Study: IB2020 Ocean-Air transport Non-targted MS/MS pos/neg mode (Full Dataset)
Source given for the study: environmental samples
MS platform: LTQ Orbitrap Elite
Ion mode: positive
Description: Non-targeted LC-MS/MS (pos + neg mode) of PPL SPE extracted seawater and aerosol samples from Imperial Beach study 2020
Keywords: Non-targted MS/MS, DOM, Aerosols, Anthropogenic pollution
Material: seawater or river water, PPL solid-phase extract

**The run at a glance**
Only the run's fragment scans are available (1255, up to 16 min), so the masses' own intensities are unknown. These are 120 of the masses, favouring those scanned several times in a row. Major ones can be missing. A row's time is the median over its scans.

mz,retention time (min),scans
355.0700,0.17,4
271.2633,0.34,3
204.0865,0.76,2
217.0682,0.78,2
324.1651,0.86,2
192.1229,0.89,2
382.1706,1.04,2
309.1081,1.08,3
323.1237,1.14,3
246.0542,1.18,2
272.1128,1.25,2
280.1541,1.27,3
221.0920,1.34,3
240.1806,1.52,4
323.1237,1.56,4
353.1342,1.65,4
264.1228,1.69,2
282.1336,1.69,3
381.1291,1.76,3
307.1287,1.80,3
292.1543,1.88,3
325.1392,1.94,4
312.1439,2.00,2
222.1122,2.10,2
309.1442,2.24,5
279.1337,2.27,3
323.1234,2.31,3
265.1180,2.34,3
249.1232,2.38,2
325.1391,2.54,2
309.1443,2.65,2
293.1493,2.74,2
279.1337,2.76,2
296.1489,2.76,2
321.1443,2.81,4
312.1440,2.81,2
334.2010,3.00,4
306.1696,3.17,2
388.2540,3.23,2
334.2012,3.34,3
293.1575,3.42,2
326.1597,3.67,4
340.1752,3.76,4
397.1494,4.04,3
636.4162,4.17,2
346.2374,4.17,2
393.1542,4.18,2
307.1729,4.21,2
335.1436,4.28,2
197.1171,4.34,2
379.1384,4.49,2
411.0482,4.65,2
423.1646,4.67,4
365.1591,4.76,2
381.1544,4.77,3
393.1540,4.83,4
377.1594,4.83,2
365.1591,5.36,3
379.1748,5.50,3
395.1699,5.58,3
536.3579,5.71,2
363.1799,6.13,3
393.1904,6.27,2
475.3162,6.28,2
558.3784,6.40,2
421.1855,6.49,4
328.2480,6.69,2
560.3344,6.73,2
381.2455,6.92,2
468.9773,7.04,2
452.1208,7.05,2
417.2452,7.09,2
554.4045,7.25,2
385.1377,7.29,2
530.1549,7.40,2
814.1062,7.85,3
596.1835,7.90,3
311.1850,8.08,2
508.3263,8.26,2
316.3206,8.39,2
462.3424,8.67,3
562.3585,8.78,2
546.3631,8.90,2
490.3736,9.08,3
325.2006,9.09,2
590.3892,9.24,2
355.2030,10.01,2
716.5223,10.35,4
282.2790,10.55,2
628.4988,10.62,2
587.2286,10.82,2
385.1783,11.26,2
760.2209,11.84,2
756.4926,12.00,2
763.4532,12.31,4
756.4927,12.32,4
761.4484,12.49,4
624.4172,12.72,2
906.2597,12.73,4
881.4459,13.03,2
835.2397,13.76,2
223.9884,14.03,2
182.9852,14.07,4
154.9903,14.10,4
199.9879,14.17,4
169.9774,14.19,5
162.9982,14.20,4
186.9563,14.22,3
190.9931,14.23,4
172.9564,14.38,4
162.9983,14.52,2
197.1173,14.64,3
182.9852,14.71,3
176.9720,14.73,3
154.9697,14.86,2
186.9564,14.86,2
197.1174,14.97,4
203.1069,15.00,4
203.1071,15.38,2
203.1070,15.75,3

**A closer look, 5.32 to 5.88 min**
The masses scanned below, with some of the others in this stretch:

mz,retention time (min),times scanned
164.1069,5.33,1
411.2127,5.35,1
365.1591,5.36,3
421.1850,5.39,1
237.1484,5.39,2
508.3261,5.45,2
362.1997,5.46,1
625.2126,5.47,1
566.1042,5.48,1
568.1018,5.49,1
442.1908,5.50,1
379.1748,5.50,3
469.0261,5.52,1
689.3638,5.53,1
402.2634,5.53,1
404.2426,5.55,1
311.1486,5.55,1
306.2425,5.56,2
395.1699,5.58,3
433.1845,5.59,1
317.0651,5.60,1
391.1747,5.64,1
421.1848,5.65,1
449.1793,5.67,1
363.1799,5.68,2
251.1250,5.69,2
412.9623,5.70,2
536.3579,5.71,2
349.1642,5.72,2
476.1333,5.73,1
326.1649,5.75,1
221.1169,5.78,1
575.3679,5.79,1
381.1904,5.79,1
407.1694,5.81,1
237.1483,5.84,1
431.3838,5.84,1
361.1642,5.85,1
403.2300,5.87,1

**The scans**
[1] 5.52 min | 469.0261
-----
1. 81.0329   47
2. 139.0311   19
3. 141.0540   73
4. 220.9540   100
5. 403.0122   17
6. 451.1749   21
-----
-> Low-mass fragments fit 141.0540 C7H9O3+, 81.0329 C5H5O+.

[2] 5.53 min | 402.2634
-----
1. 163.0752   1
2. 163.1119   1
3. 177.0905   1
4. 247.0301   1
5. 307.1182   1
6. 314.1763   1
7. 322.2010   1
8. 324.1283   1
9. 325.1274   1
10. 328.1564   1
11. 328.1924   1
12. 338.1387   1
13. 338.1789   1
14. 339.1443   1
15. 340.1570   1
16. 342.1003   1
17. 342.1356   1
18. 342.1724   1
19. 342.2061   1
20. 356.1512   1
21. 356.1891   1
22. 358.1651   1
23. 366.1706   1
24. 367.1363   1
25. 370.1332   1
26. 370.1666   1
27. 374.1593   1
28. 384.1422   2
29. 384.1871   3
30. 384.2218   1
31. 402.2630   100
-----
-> Ion formula probably C24H36NO4+. A better scan would help confirm this.

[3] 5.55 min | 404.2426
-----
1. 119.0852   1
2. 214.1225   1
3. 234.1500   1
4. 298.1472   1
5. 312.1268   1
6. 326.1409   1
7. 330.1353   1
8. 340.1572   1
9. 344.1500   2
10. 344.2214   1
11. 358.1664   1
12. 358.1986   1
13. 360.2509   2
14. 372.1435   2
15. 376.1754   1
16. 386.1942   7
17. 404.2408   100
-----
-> Precursor loses CO2 to 360.2509, C2H6O to 358.1986. Low-mass fragments fit 119.0852 C9H11+.

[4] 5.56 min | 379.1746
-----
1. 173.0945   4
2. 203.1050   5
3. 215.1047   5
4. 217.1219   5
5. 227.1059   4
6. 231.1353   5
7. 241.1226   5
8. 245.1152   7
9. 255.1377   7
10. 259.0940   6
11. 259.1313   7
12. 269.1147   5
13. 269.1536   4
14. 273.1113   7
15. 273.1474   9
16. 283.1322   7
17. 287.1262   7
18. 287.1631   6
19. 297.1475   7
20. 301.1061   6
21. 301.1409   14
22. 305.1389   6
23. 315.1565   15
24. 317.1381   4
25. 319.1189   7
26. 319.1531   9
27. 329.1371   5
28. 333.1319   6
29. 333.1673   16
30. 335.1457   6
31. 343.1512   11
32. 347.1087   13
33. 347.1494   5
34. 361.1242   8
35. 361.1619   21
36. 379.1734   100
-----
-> Likely formula C20H26O7 ([M+H]+, ion C20H27O7+).

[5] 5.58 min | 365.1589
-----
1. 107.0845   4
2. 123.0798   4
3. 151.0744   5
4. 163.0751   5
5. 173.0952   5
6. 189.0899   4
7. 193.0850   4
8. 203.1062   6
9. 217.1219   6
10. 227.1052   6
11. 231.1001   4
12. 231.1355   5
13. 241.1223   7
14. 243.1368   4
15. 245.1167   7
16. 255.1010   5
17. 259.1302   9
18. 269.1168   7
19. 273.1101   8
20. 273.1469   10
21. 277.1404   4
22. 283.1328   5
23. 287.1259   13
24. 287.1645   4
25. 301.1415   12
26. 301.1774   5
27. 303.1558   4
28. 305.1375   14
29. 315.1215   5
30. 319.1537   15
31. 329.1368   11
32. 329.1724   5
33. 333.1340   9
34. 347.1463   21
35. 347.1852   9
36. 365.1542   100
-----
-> Precursor loses H2O to 347.1463, CH2O2 to 319.1537, C2H4O2 to 305.1375, CH2O2 + H2O to 301.1415. Low-mass fragments fit 123.0798 C8H11O+.

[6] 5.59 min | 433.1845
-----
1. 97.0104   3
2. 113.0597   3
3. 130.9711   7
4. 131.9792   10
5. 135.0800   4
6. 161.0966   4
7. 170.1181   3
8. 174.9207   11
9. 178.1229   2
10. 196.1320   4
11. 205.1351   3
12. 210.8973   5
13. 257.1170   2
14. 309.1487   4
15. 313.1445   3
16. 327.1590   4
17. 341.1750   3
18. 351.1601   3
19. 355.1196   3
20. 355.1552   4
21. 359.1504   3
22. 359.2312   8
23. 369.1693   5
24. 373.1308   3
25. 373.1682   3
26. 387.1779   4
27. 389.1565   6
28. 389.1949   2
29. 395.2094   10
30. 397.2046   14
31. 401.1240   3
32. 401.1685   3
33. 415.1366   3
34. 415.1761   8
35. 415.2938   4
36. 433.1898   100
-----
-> Precursor loses CH2O2 to 387.1779. Low-mass fragments fit 135.0800 C9H11O+, 113.0597 C6H9O2+.

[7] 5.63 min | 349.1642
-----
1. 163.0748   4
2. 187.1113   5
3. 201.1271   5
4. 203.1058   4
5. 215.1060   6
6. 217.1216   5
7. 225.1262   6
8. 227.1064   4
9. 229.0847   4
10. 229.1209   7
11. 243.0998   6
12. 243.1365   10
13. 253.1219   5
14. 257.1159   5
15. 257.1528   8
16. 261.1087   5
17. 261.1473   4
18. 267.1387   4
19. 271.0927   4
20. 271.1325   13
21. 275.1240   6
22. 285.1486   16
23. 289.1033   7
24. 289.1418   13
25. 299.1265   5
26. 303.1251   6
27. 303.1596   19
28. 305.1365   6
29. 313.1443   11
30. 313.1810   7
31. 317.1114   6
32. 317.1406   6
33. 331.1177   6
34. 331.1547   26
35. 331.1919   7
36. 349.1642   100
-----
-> Composition C19H25O6+; not identified further. A better scan would help confirm this.

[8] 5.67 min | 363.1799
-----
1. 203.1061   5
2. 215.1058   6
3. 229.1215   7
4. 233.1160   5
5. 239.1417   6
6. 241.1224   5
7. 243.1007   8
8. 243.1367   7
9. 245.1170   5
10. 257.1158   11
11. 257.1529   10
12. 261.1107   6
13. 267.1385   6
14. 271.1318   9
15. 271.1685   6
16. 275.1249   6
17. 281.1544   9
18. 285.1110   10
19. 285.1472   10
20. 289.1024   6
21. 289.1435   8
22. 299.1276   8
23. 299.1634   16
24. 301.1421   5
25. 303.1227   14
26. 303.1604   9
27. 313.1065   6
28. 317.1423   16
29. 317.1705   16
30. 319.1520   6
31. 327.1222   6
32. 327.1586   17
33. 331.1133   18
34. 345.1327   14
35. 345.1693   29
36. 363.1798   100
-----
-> Likely formula C20H26O6 ([M+H]+, ion C20H27O6+). (p = 0.78).
Peak assignments:
- 363.1798 C20H27O6+ (precursor)
- 345.1693 C20H25O5+ (loss of H2O)
- 327.1586 C20H23O4+ (loss of 2 H2O)
- 319.1520 C18H23O5+ (loss of C2H4O)
- 301.1421 C18H21O4+ (loss of C2H6O2)
- 299.1634 C19H23O3+ (loss of CH2O2 + H2O)
- 299.1276 C18H19O4+
- 285.1472 C18H21O3+ (loss of C2H6O3)
- 285.1110 C17H17O4+
- 271.1685 C18H23O2+ (loss of C2H4O4)
- 271.1318 C17H19O3+ (loss of C3H8O3)
- 261.1107 C15H17O4+
- 257.1529 C17H21O2+
- 257.1158 C16H17O3+
- 245.1170 C15H17O3+
- 243.1367 C16H19O2+
- 243.1007 C15H15O3+
- 241.1224 C16H17O2+
- 239.1417 C17H19O+
- 233.1160 C14H17O3+
- 229.1215 C15H17O2+
- 215.1058 C14H15O2+
- 203.1061 C13H15O2+

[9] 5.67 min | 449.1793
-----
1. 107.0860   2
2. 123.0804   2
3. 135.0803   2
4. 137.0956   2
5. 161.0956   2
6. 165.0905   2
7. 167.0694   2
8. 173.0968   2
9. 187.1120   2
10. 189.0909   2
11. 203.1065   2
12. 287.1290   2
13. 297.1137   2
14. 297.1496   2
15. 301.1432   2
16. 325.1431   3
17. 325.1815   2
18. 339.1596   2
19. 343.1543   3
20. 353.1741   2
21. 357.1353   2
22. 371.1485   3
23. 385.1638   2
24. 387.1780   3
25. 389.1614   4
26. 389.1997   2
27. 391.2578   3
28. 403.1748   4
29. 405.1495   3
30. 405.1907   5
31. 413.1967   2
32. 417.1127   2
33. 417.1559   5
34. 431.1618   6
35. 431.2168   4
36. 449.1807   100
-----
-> Ion formula probably C23H29O9+. A better scan would help confirm this.

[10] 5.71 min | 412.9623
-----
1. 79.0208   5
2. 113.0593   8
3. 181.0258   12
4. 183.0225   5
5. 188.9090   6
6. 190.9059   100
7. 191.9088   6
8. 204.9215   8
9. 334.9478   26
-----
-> Likely inorganic or metal-containing ion. (p = 0.80)

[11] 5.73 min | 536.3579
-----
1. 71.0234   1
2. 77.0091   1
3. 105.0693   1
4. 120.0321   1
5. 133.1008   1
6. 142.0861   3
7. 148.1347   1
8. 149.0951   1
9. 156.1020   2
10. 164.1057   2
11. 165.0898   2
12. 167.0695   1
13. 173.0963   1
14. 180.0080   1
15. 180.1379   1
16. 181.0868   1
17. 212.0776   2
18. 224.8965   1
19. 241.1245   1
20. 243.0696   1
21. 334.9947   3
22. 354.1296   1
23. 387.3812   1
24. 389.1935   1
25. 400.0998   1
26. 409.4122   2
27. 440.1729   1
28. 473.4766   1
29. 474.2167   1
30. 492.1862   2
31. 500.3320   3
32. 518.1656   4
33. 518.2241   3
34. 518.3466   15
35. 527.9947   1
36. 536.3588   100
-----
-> Likely formula C30H49NO7 ([M+H]+, ion C30H50NO7+). (p = 0.78).
Peak assignments:
- 536.3588 C30H50NO7+ (precursor)
- 518.3466 C30H48NO6+ (loss of H2O)
- 180.1379 C11H18NO+
- 173.0963 C12H13O+
- 167.0695 C9H11O3+
- 165.0898 C10H13O2+
- 164.1057 C10H14NO+
- 156.1020 C8H14NO2+
- 149.0951 C10H13O+
- 142.0861 C7H12NO2+
- 133.1008 C10H13+
- 105.0693 C8H9+

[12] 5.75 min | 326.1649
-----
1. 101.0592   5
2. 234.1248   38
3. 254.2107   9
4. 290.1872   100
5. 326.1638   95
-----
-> Precursor loses HCl to 290.1872. Low-mass fragments fit 101.0592 C5H9O2+.

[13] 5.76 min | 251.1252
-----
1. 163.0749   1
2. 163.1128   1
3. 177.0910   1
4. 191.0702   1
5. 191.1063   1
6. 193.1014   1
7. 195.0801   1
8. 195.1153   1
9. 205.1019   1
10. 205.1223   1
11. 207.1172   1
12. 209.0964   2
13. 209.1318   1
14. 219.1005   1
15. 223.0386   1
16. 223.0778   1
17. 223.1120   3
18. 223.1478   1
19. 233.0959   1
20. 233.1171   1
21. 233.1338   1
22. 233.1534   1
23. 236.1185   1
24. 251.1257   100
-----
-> Likely formula C12H20O4 ([M+Na]+, ion C12H20NaO4+).

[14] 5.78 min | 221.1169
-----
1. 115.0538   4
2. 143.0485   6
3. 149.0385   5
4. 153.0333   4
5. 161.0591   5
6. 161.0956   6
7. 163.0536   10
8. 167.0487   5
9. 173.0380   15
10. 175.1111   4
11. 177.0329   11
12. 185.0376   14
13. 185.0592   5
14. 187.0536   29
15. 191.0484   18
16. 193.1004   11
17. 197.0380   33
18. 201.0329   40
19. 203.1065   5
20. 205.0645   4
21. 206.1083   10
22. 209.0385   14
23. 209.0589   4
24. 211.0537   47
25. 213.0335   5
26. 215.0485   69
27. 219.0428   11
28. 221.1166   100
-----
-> Composition C13H17O3+; not identified further. A better scan would help confirm this.

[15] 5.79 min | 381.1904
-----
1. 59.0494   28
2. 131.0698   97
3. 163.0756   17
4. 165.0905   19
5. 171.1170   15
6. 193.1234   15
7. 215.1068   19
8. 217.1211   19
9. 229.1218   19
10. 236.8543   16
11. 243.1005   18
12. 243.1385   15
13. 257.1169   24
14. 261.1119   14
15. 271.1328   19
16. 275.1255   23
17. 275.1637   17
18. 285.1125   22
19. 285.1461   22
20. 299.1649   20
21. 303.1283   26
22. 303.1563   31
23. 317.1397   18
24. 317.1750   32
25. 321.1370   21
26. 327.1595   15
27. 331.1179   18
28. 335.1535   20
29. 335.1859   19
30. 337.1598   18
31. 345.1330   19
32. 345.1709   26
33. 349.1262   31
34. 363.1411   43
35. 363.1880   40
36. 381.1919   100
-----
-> Likely formula C20H28O7 ([M+H]+, ion C20H29O7+).

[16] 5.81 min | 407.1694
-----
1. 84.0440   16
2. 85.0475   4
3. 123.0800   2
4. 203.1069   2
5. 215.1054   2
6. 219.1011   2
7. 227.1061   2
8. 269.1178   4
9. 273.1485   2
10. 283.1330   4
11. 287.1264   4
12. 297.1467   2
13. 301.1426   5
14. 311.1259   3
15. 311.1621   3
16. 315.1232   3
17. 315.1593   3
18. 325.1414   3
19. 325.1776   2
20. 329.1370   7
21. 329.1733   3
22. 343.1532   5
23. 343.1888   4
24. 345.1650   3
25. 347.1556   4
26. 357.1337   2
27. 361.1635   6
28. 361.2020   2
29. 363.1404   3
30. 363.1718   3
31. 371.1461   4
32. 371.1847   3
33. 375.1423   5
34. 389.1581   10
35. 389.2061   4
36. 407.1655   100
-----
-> Precursor loses H2O to 389.1581, CH4O to 375.1423, CH2O2 to 361.1635, CH2O2 + H2O to 343.1532. Low-mass fragments fit 123.0800 C8H11O+, 84.0440 C4H6NO+. Possible markers: 84.0440 (glutamate or glutamine fragment).

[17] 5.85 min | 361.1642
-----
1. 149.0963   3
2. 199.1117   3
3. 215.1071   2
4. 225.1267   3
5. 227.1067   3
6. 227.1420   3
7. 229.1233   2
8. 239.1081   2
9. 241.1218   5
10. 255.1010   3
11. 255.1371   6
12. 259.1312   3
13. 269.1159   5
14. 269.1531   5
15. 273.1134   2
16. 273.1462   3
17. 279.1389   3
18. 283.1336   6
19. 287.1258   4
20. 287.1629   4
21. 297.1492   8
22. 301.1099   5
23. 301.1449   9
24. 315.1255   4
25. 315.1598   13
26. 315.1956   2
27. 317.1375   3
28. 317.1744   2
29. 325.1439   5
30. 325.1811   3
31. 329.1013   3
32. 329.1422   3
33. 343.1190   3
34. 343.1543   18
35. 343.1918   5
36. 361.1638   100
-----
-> Likely formula C20H24O6 ([M+H]+, ion C20H25O6+).

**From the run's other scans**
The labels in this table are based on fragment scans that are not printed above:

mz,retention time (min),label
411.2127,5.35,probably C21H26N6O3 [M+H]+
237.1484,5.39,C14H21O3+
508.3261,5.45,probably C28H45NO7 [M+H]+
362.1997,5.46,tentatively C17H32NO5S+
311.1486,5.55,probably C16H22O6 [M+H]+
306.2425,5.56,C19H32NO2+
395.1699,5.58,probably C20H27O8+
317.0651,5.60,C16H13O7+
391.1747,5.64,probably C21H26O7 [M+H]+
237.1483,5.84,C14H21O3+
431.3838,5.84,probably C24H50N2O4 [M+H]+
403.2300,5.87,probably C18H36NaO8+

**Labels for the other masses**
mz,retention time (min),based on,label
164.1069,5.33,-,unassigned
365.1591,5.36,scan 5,unassigned
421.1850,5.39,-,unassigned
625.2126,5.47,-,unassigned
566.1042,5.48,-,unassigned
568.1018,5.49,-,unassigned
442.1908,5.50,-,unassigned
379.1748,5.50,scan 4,probably C20H26O7 [M+H]+
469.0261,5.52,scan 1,unassigned
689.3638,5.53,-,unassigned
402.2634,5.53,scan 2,tentatively C24H36NO4+
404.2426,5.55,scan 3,unassigned
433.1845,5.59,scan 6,unassigned
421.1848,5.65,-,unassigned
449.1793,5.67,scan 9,tentatively C23H29O9+
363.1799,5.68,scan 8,probably C20H26O6 [M+H]+
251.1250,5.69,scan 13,probably C12H20O4 [M+Na]+
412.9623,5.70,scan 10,probably an inorganic or metal-containing ion
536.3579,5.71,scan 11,probably C30H49NO7 [M+H]+
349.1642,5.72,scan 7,probably C19H25O6+
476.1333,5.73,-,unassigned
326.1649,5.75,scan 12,unassigned
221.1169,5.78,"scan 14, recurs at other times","probably C13H17O3+ (perhaps background, or a peak's tail)"
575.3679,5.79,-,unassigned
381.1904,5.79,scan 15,probably C20H28O7 [M+H]+
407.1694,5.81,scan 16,unassigned
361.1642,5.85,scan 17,probably C20H24O6 [M+H]+